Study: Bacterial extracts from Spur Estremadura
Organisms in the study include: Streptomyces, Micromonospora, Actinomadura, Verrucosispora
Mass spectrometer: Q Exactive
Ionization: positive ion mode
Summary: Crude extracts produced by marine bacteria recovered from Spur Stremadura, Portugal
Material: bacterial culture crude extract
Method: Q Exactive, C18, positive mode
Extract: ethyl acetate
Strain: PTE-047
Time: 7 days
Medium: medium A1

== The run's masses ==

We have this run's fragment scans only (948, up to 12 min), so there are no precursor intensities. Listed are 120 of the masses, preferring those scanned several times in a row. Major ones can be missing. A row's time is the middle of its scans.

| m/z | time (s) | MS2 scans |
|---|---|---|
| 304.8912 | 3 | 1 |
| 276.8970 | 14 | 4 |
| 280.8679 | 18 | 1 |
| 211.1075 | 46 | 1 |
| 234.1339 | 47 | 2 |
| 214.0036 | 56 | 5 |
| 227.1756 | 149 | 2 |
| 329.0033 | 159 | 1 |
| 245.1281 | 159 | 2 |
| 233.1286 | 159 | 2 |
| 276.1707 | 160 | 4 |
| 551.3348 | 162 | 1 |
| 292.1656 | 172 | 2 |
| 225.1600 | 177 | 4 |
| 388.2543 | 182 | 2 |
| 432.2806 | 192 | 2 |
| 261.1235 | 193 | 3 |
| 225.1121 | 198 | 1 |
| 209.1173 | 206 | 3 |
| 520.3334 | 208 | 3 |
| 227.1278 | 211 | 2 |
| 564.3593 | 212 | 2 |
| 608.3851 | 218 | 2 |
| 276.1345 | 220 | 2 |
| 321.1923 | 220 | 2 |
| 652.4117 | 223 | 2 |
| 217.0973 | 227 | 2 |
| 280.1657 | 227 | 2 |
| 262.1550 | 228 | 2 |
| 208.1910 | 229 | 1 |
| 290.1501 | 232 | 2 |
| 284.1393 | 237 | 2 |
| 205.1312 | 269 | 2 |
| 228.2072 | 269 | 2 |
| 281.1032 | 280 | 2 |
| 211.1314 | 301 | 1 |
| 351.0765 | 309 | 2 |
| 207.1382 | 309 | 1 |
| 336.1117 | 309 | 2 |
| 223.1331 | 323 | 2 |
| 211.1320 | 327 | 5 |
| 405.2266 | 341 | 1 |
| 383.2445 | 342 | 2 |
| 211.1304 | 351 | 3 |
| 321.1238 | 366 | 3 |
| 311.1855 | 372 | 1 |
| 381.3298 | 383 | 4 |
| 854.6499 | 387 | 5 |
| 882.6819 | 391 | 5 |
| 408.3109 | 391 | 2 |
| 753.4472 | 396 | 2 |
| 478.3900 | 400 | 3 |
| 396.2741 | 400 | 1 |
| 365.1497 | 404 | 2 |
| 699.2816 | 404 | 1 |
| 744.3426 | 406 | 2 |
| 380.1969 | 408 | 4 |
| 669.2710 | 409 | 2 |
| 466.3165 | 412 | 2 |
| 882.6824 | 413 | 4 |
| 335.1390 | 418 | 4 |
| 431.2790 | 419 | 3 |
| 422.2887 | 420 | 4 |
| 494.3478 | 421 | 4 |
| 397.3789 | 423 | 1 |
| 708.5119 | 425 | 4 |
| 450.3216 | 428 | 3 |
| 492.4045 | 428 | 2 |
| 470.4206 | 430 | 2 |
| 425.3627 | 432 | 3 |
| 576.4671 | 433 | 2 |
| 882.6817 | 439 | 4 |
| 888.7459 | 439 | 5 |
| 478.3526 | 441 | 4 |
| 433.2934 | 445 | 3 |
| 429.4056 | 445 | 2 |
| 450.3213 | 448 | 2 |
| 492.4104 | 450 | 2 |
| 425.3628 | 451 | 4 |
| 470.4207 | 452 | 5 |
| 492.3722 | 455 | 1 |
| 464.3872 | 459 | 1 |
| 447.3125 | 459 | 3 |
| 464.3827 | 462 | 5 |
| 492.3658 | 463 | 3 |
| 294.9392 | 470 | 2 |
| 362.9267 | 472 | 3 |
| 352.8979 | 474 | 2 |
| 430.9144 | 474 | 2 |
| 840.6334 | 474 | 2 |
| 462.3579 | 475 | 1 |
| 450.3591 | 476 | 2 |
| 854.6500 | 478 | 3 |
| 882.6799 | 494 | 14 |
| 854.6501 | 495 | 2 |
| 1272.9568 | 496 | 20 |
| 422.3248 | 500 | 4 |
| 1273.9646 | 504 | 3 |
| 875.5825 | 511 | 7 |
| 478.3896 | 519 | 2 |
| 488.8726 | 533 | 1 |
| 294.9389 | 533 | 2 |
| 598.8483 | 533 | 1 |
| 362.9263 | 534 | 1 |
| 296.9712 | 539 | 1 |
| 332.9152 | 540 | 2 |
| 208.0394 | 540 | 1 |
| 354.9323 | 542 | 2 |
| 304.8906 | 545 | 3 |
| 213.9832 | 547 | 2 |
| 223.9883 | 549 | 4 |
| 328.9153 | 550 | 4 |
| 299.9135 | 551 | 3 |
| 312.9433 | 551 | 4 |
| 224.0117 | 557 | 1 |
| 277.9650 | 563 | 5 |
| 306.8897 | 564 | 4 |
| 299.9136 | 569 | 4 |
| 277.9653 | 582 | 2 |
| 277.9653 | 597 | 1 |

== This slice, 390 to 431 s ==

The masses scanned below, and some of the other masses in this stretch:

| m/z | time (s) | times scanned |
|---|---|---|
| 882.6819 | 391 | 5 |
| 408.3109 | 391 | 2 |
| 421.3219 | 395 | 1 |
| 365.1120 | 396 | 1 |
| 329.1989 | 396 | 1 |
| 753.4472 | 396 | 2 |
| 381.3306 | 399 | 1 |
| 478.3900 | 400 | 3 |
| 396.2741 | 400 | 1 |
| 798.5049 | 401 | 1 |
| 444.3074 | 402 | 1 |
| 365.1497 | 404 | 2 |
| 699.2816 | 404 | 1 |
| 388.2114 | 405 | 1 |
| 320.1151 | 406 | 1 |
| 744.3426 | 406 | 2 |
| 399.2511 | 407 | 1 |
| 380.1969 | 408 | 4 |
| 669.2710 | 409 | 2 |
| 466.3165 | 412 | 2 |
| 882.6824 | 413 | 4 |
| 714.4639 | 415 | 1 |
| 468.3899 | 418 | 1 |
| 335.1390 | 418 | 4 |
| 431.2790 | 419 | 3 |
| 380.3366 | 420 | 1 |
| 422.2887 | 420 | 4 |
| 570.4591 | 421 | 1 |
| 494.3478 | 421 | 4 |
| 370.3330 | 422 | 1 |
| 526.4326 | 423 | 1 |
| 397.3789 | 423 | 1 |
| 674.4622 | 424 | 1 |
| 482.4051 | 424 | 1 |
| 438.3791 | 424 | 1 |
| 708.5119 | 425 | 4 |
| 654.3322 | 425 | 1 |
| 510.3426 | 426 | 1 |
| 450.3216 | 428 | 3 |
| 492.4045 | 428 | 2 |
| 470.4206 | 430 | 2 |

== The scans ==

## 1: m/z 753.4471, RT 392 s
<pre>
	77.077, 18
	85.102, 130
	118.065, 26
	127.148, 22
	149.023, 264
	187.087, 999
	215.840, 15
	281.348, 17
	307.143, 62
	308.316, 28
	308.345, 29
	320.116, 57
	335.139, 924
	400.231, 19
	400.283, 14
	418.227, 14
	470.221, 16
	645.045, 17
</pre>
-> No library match. Formula candidates: C46H61N2O7+ 0.11. Low-mass fragments fit 85.102 C6H13+.

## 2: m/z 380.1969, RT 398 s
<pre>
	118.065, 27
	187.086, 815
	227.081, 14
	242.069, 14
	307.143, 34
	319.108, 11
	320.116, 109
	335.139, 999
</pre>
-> Ion C22H26N3O3+, likely [M+H]+ of C22H25N3O3; structure open.
Assigned peaks: 187.086 C11H11N2O+ (C11H15NO2 lost) | 320.116 C19H16N2O3+• | 335.139 C20H19N2O3+ (C2H7N lost)

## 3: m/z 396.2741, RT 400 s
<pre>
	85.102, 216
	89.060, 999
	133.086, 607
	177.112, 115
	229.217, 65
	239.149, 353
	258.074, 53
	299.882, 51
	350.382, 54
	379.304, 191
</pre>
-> Ion C22H38NO5+, likely [M+NH4]+ of C22H34O5; structure open.
Assigned peaks: 85.102 C6H13+ | 229.217 C14H29O2+ (C8H9NO3 lost)

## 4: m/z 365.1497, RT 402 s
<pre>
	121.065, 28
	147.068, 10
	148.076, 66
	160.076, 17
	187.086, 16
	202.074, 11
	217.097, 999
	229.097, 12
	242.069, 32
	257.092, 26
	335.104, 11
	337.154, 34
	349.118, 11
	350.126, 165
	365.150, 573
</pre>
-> Ion C21H21N2O4+, likely [M+H]+ of C21H20N2O4; structure open.
Chance of each structure for C21H20N2O4 [M+H]+: COc1ccccc1C=c1[nH]c(=O)c(=Cc2ccccc2OC)n(C)c1=O 0.08 | Nocazine G, COc1ccc(C=c2c(OC)nc(=Cc3ccc(O)cc3)c(=O)n2C)cc1 0.06 | COc1ccc(C=c2[nH]c(=O)c(=Cc3ccc(OC)cc3)nc2OC)cc1 (in silico) 0.04 | COc1ccc(C=c2nc(O)c(=Cc3ccc(OC)cc3)n(C)c2=O)cc1 (in silico) 0.03 | other 0.79
Assigned peaks: 148.076 C9H10NO+ | 217.097 C12H13N2O2+ (C9H8O2 lost) | 350.126 C20H18N2O4+• | 365.150 C21H21N2O4+ (precursor)

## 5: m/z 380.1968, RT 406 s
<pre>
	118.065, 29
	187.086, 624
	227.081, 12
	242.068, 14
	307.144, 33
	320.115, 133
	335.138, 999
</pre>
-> Ion C22H26N3O3+, likely [M+H]+ of C22H25N3O3; structure open.
Assigned peaks: 187.086 C11H11N2O+ (C11H15NO2 lost) | 320.115 C19H16N2O3+• | 335.138 C20H19N2O3+ (C2H7N lost)

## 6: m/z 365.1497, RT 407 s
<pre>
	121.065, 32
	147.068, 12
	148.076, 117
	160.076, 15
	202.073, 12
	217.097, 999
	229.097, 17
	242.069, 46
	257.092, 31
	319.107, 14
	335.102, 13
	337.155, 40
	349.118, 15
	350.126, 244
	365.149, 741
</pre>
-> Ion C21H21N2O4+, likely [M+H]+ of C21H20N2O4; structure open.
Chance of each structure for C21H20N2O4 [M+H]+: COc1ccccc1C=c1[nH]c(=O)c(=Cc2ccccc2OC)n(C)c1=O 0.08 | Nocazine G, COc1ccc(C=c2c(OC)nc(=Cc3ccc(O)cc3)c(=O)n2C)cc1 0.06 | COc1ccc(C=c2[nH]c(=O)c(=Cc3ccc(OC)cc3)nc2OC)cc1 (in silico) 0.04 | COc1ccc(C=c2nc(O)c(=Cc3ccc(OC)cc3)n(C)c2=O)cc1 (in silico) 0.03 | other 0.79
Assigned peaks: 148.076 C9H10NO+ | 217.097 C12H13N2O2+ (C9H8O2 lost) | 350.126 C20H18N2O4+• | 365.149 C21H21N2O4+ (precursor)

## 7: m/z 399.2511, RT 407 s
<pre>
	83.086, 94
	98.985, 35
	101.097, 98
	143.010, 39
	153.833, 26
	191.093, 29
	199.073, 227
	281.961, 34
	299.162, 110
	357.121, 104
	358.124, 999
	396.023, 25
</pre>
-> Composition C18H40O7P+; not identified further. Some main peaks are unassigned, so the spectrum may be mixed.

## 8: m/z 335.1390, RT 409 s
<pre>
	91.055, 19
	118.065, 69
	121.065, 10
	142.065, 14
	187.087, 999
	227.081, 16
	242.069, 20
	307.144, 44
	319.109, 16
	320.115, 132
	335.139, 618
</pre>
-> Composition C20H19N2O3+; not identified further.
Assigned peaks: 118.065 C8H8N+ | 187.087 C11H11N2O+ (C9H8O2 lost) | 307.144 C19H19N2O2+ (CO lost) | 320.115 C19H16N2O3+• | 335.139 C20H19N2O3+ (precursor)

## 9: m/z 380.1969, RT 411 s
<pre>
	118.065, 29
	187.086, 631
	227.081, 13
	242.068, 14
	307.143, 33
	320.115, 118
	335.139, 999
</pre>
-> Ion C22H26N3O3+, likely [M+H]+ of C22H25N3O3; structure open.
Assigned peaks: 187.086 C11H11N2O+ (C11H15NO2 lost) | 320.115 C19H16N2O3+• | 335.139 C20H19N2O3+ (C2H7N lost)

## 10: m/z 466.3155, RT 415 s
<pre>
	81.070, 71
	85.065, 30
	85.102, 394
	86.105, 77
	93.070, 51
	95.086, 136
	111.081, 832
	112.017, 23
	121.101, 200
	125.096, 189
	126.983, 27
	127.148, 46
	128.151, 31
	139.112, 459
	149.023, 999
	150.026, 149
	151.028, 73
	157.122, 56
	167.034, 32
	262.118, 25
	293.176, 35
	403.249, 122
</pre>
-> Ion formula probably C26H44NO6+.
Assigned peaks: 81.070 C6H9+ | 85.102 C6H13+ | 93.070 C7H9+ | 95.086 C7H11+ | 111.081 C7H11O+ | 121.101 C9H13+ | 125.096 C8H13O+ | 127.148 C9H19+ | 139.112 C9H15O+ | 149.023 C8H5O3+ | 157.122 C9H17O2+ | 403.249 C24H35O5+

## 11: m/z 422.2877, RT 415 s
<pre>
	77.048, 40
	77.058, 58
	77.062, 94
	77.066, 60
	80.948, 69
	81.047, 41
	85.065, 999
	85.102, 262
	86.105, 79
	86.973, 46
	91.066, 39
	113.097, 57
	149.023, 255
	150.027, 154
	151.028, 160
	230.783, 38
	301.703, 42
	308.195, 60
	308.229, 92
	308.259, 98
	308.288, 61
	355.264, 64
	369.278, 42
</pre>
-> Ion formula probably C24H40NO5+. This scan alone may not settle the call.
Assigned peaks: 85.065 C5H9O+ | 85.102 C6H13+ | 113.097 C7H13O+ | 149.023 C8H5O3+ | 308.259 C19H34NO2+ (C5H6O3 lost)

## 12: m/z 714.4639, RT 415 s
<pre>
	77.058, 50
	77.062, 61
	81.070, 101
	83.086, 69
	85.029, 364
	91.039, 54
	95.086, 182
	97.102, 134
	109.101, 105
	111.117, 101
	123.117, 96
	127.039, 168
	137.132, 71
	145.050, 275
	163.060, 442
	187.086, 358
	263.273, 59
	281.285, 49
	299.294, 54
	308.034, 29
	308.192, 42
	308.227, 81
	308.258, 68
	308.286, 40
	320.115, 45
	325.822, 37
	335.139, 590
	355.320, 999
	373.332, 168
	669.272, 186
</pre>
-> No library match. No confident formula. Low-mass fragments fit 137.132 C10H17+, 123.117 C9H15+, 111.117 C8H15+, 109.101 C8H13+, 97.102 C7H13+, 95.086 C7H11+, 91.039 C3H7O3+, 85.029 C4H5O2+, 83.086 C6H11+, 81.070 C6H9+.

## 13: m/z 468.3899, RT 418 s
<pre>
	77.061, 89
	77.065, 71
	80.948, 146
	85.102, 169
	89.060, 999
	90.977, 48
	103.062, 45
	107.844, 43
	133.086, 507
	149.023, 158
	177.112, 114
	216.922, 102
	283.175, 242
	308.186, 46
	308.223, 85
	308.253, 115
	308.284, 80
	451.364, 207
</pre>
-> Ion C24H54NO7+, likely [M+NH4]+ of C24H50O7; structure open. Likely class: Organooxygen compounds.
Chance of each structure for C24H50O7 [M+NH4]+: Hexaethylene glycol monododecyl ether, CCCCCCCCCCCCOCCOCCOCCOCCOCCOCCO 0.38 | CCCCCCCCCCC(C)OCCOCCOCCOCCOCCOCCO (in silico) 0.05 | other 0.57
Assigned peaks: 77.061 C3H9O2+ | 85.102 C6H13+ | 283.175 C12H27O7+ (C12H27N lost) | 451.364 C24H51O7+ (NH3 lost)

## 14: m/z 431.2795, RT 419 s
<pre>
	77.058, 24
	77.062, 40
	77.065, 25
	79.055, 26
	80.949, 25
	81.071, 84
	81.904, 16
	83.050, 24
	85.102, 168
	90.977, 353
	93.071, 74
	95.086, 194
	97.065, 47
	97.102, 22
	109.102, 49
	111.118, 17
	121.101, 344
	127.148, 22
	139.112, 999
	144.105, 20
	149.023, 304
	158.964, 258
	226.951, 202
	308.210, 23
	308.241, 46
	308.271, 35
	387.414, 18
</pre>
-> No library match. No confident formula. Low-mass fragments fit 121.101 C9H13+, 95.086 C7H11+, 93.071 C7H9+, 85.102 C6H13+, 81.071 C6H9+.

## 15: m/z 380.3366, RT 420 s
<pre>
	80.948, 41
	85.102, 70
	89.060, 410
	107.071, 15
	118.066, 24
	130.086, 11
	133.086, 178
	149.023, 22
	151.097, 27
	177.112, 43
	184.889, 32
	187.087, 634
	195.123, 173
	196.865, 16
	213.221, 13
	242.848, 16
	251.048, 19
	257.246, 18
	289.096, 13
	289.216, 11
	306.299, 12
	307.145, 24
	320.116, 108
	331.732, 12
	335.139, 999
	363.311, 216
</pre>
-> Composition C20H46NO5+; not identified further. Some main peaks are unassigned, so the spectrum may be mixed.

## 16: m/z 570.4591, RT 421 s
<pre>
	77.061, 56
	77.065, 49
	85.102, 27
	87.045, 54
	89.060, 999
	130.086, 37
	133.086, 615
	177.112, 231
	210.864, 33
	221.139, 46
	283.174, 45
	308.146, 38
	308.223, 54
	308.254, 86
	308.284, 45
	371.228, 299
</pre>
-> Ion C29H64NO9+, likely [M+NH4]+ of C29H60O9; structure open. Likely class: Organooxygen compounds.
Chance of each structure for C29H60O9 [M+NH4]+: CCCCCCCCCCCC(C)OCCOCCOCCOCCOCCOCCOCCOCCO 0.26 | CCCCCCCCCCCCCOCCOCCOCCOCCOCCOCCOCCOCCO 0.14 | CCCCCCCCCCC(CC)OCCOCCOCCOCCOCCOCCOCCOCCO (in silico) 0.04 | CCCCCCC(CCCCCC)OCCOCCOCCOCCOCCOCCOCCOCCO (in silico) 0.03 | other 0.53
Assigned peaks: 87.045 C4H7O2+ | 89.060 C4H9O2+ | 133.086 C6H13O3+ | 177.112 C8H17O4+ | 221.139 C10H21O5+ | 283.174 C12H27O7+ | 308.223 C18H30NO3+ | 371.228 C16H35O9+ (C13H29N lost)

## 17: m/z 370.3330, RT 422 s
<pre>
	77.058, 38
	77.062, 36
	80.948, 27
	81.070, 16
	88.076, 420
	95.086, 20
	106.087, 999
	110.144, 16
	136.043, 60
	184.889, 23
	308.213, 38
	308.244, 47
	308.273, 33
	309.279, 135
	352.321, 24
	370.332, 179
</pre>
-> Likely the lipid FA 18:1 amide of diethanolamine (C22H43NO3, [M+H]+).
Assigned peaks: 88.076 C4H10NO+ | 106.087 C4H12NO2+ | 309.279 C20H37O2+ (C2H7NO lost) | 370.332 C22H44NO3+ (precursor)

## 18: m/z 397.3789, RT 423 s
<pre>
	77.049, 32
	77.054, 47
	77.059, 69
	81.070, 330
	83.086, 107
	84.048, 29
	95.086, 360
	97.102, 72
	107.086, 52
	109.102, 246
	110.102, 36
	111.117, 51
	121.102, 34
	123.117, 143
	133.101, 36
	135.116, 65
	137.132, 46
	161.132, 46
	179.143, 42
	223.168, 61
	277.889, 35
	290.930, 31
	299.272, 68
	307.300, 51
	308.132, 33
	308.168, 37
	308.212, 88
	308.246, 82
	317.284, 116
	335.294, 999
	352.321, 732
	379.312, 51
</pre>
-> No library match. Formula candidates: C24H49N2O2+ 0.14. Neutral losses: C2H7N to 352.321. Low-mass fragments fit 135.116 C10H15+, 123.117 C9H15+, 111.117 C8H15+, 109.102 C8H13+, 107.086 C8H11+, 97.102 C7H13+, 95.086 C7H11+, 83.086 C6H11+, 81.070 C6H9+.

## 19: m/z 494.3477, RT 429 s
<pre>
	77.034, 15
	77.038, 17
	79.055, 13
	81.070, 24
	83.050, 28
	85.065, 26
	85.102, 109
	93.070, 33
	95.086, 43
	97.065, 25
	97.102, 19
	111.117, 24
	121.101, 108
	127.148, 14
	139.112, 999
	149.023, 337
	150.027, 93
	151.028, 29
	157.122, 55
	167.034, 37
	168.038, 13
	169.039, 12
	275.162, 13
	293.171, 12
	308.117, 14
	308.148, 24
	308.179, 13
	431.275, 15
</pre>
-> Composition C28H48NO6+; not identified further.
Assigned peaks: 85.102 C6H13+ | 95.086 C7H11+ | 121.101 C9H13+ | 139.112 C9H15O+ | 149.023 C8H5O3+ | 157.122 C9H17O2+

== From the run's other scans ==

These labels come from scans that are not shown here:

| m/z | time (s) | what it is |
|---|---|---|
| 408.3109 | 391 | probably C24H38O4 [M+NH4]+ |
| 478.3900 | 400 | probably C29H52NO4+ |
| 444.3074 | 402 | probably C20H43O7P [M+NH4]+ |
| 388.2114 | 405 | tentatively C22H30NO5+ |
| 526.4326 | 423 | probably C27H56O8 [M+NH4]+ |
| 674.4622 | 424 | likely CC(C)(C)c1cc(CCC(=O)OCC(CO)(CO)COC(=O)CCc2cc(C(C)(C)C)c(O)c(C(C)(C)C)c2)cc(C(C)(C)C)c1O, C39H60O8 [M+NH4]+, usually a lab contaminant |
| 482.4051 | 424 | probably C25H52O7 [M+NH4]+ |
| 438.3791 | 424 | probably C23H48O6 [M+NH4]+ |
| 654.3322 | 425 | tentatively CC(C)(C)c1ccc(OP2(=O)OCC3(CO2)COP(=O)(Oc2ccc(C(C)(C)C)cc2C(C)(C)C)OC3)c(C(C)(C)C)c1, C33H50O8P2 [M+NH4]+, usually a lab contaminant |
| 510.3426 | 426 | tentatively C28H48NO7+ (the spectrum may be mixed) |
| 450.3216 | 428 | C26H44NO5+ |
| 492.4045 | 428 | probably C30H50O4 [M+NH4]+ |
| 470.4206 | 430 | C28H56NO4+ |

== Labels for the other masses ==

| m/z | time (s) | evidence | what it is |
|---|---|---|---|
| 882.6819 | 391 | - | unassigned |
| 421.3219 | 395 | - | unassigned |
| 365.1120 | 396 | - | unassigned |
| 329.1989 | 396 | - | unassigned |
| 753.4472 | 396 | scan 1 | unassigned |
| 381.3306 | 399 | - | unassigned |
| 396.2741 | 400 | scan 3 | probably C22H34O5 [M+NH4]+ |
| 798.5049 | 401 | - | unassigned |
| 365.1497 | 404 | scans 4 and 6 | probably C21H20N2O4 [M+H]+ |
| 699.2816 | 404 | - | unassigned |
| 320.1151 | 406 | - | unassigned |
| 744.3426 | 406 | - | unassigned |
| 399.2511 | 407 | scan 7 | probably C18H40O7P+ (the spectrum may be mixed) |
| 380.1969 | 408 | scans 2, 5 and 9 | probably C22H25N3O3 [M+H]+ |
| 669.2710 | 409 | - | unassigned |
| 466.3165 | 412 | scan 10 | tentatively C26H44NO6+ |
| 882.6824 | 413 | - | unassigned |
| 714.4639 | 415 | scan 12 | unassigned |
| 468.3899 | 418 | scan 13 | probably C24H50O7 [M+NH4]+ |
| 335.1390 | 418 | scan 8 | C20H19N2O3+ |
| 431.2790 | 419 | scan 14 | unassigned |
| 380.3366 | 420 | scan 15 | probably C20H46NO5+ (the spectrum may be mixed) |
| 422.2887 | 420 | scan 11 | tentatively C24H40NO5+ |
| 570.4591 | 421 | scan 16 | probably C29H60O9 [M+NH4]+ |
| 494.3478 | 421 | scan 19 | C28H48NO6+ |
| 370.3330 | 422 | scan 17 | likely FA 18:1 amide of diethanolamine, C22H43NO3 [M+H]+, usually a lab contaminant |
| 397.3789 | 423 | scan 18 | unassigned |
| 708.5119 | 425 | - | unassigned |